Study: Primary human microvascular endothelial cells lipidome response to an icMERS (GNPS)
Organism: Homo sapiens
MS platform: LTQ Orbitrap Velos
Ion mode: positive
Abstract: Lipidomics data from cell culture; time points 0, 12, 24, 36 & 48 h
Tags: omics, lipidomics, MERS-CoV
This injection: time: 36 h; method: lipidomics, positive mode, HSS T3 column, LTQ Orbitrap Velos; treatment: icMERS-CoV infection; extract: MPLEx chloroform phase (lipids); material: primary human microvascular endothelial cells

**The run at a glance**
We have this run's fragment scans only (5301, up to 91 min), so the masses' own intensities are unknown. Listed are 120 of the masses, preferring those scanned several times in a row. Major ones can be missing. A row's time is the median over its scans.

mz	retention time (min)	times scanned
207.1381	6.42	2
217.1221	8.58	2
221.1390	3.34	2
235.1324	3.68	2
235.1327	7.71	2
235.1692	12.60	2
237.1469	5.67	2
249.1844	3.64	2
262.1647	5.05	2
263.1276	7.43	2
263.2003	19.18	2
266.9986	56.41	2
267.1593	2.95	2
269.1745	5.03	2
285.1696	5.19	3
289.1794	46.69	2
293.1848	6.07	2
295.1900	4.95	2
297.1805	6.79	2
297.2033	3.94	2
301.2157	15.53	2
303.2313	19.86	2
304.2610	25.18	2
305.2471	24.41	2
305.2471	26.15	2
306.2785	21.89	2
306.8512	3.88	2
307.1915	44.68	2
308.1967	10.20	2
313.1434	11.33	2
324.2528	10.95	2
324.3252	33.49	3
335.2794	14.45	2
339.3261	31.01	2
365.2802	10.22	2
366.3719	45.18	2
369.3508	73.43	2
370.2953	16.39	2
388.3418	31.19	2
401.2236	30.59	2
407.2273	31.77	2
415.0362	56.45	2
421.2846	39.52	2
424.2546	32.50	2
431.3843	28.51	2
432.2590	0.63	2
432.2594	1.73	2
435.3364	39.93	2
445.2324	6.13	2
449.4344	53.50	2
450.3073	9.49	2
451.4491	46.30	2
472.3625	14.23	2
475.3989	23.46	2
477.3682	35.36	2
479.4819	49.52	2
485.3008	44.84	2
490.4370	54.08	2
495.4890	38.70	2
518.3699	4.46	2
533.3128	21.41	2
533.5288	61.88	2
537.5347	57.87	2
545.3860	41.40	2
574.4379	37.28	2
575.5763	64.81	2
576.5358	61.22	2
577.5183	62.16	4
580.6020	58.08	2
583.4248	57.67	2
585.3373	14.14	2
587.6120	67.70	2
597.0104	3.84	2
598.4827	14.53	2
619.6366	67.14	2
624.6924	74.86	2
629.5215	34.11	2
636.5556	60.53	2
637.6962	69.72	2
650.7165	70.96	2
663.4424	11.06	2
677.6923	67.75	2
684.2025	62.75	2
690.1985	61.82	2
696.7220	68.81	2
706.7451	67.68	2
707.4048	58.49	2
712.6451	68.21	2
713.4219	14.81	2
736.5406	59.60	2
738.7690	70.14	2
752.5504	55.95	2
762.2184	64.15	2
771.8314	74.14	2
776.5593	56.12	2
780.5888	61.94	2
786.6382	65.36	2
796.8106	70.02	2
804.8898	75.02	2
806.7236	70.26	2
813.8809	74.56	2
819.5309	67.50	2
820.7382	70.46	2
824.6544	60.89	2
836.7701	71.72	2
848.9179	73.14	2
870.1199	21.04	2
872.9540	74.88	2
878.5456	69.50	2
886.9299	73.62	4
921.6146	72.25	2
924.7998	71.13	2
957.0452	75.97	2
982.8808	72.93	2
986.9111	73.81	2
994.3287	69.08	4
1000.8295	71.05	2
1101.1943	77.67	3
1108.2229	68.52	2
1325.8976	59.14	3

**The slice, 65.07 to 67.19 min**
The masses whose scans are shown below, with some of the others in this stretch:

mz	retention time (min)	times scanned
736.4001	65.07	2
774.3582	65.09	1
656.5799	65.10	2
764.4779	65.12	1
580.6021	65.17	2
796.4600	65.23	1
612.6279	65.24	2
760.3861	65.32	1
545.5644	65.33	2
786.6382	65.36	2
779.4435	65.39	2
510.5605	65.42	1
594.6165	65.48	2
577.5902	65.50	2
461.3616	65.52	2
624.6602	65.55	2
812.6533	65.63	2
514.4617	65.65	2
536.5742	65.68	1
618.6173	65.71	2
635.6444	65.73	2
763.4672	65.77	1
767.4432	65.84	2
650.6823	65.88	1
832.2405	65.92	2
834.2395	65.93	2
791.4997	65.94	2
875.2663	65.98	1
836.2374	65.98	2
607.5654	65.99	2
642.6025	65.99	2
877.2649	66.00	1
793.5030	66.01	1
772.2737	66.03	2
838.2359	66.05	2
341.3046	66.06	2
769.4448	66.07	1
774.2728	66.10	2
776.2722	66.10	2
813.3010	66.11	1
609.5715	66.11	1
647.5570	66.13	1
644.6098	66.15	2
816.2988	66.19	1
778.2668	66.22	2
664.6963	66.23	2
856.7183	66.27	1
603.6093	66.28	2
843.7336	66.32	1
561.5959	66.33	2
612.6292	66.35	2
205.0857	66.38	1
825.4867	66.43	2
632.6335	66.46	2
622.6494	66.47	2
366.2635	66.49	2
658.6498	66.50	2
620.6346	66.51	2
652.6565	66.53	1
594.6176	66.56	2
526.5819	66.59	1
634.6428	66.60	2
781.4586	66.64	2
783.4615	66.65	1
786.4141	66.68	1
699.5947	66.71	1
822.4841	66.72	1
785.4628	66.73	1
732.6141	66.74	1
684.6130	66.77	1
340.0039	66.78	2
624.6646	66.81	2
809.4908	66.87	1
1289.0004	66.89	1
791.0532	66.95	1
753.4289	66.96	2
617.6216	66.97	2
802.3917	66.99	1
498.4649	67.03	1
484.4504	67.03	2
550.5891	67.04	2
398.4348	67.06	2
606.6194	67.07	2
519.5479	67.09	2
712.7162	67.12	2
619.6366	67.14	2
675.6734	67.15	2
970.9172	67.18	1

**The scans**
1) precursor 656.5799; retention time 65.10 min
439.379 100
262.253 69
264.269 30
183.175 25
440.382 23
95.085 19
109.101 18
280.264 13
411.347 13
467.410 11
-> Assigned product ions: 439.379 C27H51O4+, 264.269 C18H34N+, 262.253 C18H32N+, 183.175 C12H23O+, 109.101 C8H13+, 95.085 C7H11+. Composition C39H78NO6+; not identified further. (p = 1.00) Class: Glycerolipids.

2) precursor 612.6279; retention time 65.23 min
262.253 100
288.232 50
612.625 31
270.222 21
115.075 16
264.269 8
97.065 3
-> Tentative formulas, best first: C39H82NO3+, score 0.88. Top candidate: [M+H]+ of C39H81NO3. If C39H82NO3+: fragments: 264.269 C18H34N+, 262.253 C18H32N+, 115.075 C6H11O2+. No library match.

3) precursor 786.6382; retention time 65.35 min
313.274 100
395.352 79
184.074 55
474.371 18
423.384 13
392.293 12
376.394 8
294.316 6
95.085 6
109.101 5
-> Assigned ions: 395.352 C25H47O3+, 313.274 C19H37O3+, 184.074 C5H15NO4P+. Composition C45H89NO7P+; not identified further. (p = 1.00) Class: Glycerophospholipids.

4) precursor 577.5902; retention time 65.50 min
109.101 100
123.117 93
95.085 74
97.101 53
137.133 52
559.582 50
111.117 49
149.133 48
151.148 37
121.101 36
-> Assigned product ions: 123.117 C9H15+, 109.101 C8H13+, 95.085 C7H11+. C39H77O2+; most likely C39H76O2 as [M+H]+. No structure assigned. (p = 0.80)

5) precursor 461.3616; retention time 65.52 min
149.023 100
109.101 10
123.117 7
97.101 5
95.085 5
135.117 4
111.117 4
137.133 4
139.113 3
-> Assigned ions: 149.023 C8H5O3+, 123.117 C9H15+, 109.101 C8H13+. Composition C29H49O4+; not identified further. (p = 0.98) Class: Benzene and substituted derivatives.

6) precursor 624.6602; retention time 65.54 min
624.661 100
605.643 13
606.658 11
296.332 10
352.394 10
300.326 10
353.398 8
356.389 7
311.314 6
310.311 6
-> No formula scored well. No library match.

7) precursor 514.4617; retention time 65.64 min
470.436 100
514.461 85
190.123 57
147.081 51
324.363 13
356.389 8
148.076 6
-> Assigned product ions: 470.436 C32H56NO+, 190.123 C12H16NO+. Ion formula probably C34H60NO2+. (p = 0.58)

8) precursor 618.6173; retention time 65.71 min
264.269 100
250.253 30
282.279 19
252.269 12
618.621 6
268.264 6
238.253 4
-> Fragments: 282.279 C18H36NO+, 268.264 C17H34NO+, 264.269 C18H34N+, 252.269 C17H34N+, 250.253 C17H32N+. [M+H-H2O]+ of Cer 41:1;O2, C41H81NO3 (rule-based lipid annotation).

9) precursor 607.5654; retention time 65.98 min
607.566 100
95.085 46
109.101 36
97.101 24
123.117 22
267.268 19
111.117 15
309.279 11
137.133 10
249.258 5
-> Assigned ions: 109.101 C8H13+, 97.101 C7H13+, 95.085 C7H11+. Composition C39H75O4+; not identified further. (p = 1.00) Class: Glycerolipids.

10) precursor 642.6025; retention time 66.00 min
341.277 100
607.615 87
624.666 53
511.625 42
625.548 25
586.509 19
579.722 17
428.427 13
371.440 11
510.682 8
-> Ion formula probably C39H80NO5+. Some main peaks are unassigned, so the spectrum may be mixed.

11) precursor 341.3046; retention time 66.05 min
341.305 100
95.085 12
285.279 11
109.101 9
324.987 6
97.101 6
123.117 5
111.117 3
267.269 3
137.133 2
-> Assigned product ions: 285.279 C18H37O2+, 123.117 C9H15+, 111.117 C8H15+, 109.101 C8H13+, 97.101 C7H13+, 95.085 C7H11+. Composition C21H41O3+; not identified further. (p = 1.00) Class: Glycerolipids.

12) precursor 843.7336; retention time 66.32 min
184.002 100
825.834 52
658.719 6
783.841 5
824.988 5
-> A weak lead: SM 44:1;O2, C49H99N2O6P, [M+H]+. A better scan would help confirm this. (p = 0.69)

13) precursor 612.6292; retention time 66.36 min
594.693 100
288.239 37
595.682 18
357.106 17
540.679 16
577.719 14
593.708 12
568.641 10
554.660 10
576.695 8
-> Reads as inorganic or metal-containing ion. (p = 0.65)

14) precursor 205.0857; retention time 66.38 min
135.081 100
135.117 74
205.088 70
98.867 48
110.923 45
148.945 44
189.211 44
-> Ion formula probably C12H13O3+.

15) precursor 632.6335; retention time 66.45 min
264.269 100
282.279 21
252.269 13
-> Assigned product ions: 282.279 C18H36NO+, 264.269 C18H34N+, 252.269 C17H34N+. Lipid: Cer 18:1;O2/24:0 (C42H83NO3, [M+H-H2O]+). Double-bond positions are not determined.

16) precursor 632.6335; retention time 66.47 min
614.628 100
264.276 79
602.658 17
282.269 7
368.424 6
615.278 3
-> Composition C42H82NO2+; not identified further. A better scan would help confirm this.

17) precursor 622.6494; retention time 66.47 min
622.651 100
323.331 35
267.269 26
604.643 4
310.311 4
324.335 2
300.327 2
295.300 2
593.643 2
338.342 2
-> Assigned ions: 323.331 C22H43O+, 267.269 C18H35O+. Ion formula probably C41H84NO2+. (p = 0.86)

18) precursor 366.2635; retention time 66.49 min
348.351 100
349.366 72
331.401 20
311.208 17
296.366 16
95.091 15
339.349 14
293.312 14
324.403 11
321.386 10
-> Ion formula probably C21H36NO4+.

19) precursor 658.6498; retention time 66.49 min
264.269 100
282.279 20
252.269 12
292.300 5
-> Fragments: 292.300 C20H38N+, 282.279 C18H36NO+, 264.269 C18H34N+, 252.269 C17H34N+. ceramide; Cer 18:1;O2/26:1; C44H85NO3; [M+H-H2O]+. Double-bond positions are not determined.

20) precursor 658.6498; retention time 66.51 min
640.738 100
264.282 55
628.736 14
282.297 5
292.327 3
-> Composition C44H84NO2+; not identified further. A better scan would help confirm this. Some main peaks are unassigned, so the spectrum may be mixed.

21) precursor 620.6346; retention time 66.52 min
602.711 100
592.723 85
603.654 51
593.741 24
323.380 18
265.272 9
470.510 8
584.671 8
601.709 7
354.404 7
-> Reads as inorganic or metal-containing ion. (p = 0.65)

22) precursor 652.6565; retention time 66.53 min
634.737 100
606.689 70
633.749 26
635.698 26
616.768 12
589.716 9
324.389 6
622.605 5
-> Reads as inorganic or metal-containing ion. A better scan would help confirm this. (p = 0.51)

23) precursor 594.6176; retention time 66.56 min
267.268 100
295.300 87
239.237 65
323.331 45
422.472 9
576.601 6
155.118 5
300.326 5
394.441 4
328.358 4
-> Ion formula probably C39H80NO2+. Another ion of the same compound would help confirm this. (p = 0.63)

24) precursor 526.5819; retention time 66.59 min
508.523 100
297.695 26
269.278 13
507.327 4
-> Reads as inorganic or metal-containing ion. (p = 0.65)

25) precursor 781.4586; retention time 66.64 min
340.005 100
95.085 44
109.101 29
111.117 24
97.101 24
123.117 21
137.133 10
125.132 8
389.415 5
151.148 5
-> By mass alone: 123.117 C9H15+, 111.117 C8H15+, 109.101 C8H13+, 97.101 C7H13+, 95.085 C7H11+. No formula scored well. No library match.

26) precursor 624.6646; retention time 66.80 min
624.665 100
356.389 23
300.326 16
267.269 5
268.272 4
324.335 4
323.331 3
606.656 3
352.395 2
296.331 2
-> Assigned product ions: 356.389 C23H50NO+, 300.326 C19H42NO+, 267.269 C18H35O+. Level 4: C41H85NO2 | [M+H]+.

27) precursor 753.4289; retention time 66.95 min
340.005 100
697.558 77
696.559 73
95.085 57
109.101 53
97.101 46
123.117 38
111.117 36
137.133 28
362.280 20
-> By mass alone: 123.117 C9H15+, 111.117 C8H15+, 109.101 C8H13+, 97.101 C7H13+, 95.085 C7H11+. No formula scored well. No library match.

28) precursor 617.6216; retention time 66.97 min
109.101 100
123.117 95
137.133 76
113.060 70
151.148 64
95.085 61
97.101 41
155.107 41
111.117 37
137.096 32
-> Tentative formulas, best first: C42H81O2+, score 0.83. If C42H81O2+: assigned product ions: 123.117 C9H15+, 109.101 C8H13+. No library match.

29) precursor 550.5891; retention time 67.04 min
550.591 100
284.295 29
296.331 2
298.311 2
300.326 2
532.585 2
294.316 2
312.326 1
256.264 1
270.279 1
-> Tentative formulas, best first: C37H76NO+, score 0.48. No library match.

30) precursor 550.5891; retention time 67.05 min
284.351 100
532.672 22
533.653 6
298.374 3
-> Ion formula probably C37H76NO+. A better scan would help confirm this.

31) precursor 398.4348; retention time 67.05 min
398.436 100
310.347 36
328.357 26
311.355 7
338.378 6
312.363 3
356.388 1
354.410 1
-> Composition C26H56NO+; not identified further. A better scan would help confirm this. (p = 0.95)

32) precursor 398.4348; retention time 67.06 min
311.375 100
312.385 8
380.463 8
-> Composition C26H56NO+; not identified further. A better scan would help confirm this. Some main peaks are unassigned, so the spectrum may be mixed.

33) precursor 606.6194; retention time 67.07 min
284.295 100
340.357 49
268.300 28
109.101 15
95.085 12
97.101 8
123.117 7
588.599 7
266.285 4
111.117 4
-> Assigned ions: 340.357 C22H46NO+, 284.295 C18H38NO+, 268.300 C18H38N+, 109.101 C8H13+. Ion formula probably C40H80NO2+. (p = 0.80).
Chance of each structure for C40H79NO2 [M+H]+:
  N-octadecanoyldocosanamide, CCCCCCCCCCCCCCCCCCCCCC(=O)NC(=O)CCCCCCCCCCCCCCCCC: 0.14
  N-[(E,2S,3R)-3-hydroxyoctadec-4-en-2-yl]docosanamide, CCCCCCCCCCCCCC=CC(O)C(C)NC(=O)CCCCCCCCCCCCCCCCCCCCC: 0.06
  CCCCCCCCCCCCCC=CCC(CO)NC(=O)CCCCCCCCCCCCCCCCCCCCC (in silico): 0.03
  not listed: 0.77

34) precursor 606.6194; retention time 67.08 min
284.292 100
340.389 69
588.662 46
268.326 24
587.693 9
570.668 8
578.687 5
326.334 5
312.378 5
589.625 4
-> Ion formula probably C40H80NO2+. A better scan would help confirm this.

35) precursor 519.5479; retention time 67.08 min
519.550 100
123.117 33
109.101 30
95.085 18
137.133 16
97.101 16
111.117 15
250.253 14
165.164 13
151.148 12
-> Fragments: 123.117 C9H15+, 109.101 C8H13+. C36H71O+; most likely C36H70O as [M+H]+. No structure assigned. (p = 0.77).
Chance of each structure for C36H70O [M+H]+:
  hexatriacont-27-en-2-one, CCCCCCCCC=CCCCCCCCCCCCCCCCCCCCCCCCCC(C)=O: 0.14
  hexatriacont-27-en-18-one, CCCCCCCCC=CCCCCCCCCC(=O)CCCCCCCCCCCCCCCCC: 0.04
  not listed: 0.82

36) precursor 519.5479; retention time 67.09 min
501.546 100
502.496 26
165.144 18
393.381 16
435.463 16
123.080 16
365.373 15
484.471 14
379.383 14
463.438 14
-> Ion formula probably C36H71O+. A better scan would help confirm this. Some main peaks are unassigned, so the spectrum may be mixed.

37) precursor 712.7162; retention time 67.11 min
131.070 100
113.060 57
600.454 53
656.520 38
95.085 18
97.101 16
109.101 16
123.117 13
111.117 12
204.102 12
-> By mass alone: 131.070 C6H11O3+, 113.060 C6H9O2+, 109.101 C8H13+, 97.101 C7H13+, 95.085 C7H11+. No formula scored well. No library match.

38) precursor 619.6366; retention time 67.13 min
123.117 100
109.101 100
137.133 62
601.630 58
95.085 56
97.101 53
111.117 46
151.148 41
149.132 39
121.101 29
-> C42H83O2+; most likely C42H82O2 as [M+H]+. No structure assigned. A better scan would help confirm this. (p = 0.77)

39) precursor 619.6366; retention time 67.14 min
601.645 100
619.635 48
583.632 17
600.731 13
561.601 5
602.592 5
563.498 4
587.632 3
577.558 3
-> Composition C42H83O2+; not identified further. A better scan would help confirm this. Some main peaks are unassigned, so the spectrum may be mixed.

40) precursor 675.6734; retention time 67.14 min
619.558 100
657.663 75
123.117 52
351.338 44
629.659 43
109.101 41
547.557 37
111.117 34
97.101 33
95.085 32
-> Mass differences fit H2O to 657.663. By mass alone: 123.117 C9H15+, 111.117 C8H15+, 109.101 C8H13+, 97.101 C7H13+, 95.085 C7H11+. No formula scored well. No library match.

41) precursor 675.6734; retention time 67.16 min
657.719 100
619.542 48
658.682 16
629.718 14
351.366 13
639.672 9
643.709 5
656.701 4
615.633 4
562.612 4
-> Reads as inorganic or metal-containing ion. (p = 0.65)

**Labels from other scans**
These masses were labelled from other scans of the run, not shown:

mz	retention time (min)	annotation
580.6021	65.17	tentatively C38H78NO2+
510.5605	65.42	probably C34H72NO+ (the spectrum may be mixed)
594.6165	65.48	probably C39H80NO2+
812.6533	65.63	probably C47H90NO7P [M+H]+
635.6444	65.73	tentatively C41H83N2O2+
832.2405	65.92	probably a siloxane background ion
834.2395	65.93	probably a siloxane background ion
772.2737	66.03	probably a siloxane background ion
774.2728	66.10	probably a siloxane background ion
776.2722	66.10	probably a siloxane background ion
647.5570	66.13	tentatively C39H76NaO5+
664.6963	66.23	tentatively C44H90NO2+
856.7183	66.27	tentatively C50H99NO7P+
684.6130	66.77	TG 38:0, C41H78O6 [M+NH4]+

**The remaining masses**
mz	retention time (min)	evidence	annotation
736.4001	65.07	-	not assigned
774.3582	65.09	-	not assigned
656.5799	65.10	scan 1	C39H78NO6+
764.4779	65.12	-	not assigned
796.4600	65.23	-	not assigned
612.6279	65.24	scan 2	not assigned
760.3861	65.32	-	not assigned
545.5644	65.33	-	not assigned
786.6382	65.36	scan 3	C45H89NO7P+
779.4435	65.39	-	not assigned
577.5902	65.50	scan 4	probably C39H76O2 [M+H]+
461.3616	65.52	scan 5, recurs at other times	C29H49O4+ (perhaps background, or a peak's tail)
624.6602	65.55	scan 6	not assigned
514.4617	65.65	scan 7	tentatively C34H60NO2+
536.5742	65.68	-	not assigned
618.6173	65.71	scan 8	Cer 41:1;O2, C41H81NO3 [M+H-H2O]+
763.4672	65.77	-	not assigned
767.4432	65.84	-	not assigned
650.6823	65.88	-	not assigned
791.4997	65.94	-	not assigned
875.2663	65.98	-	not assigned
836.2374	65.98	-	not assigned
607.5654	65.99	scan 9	C39H75O4+
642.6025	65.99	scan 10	tentatively C39H80NO5+ (the spectrum may be mixed)
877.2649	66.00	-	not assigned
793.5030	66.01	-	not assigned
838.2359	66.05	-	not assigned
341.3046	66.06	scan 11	C21H41O3+
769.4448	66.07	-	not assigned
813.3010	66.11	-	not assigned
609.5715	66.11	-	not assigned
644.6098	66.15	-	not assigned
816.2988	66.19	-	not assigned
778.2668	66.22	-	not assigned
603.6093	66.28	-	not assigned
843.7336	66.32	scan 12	tentatively SM 44:1;O2, C49H99N2O6P [M+H]+
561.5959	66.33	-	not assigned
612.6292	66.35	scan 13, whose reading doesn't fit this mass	not assigned
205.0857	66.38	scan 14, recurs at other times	tentatively C12H13O3+ (perhaps background, or a peak's tail)
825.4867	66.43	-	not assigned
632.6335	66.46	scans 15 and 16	Cer 18:1;O2/24:0, C42H83NO3 [M+H-H2O]+
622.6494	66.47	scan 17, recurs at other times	tentatively C41H84NO2+ (perhaps background, or a peak's tail)
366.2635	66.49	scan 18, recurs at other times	tentatively C21H36NO4+ (perhaps background, or a peak's tail)
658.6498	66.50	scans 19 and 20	Cer 18:1;O2/26:1, C44H85NO3 [M+H-H2O]+
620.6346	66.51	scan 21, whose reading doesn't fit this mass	not assigned
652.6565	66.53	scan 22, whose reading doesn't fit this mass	not assigned
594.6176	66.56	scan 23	tentatively C39H80NO2+
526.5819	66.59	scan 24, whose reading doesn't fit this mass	not assigned
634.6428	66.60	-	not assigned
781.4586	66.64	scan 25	not assigned
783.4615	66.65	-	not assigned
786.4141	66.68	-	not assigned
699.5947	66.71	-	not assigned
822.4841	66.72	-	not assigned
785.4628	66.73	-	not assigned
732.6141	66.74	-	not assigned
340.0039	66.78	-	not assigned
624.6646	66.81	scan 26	probably C41H85NO2 [M+H]+
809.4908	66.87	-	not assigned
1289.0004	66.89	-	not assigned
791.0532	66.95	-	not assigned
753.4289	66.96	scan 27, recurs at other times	not assigned (perhaps background, or a peak's tail)
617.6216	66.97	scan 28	not assigned
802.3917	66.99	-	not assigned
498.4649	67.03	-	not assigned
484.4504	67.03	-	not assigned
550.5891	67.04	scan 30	tentatively C37H76NO+
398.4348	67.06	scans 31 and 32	probably C26H56NO+
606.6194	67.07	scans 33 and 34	tentatively C40H80NO2+
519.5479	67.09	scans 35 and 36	probably C36H70O [M+H]+
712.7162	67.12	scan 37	not assigned
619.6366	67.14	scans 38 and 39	probably C42H82O2 [M+H]+
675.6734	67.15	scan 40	not assigned
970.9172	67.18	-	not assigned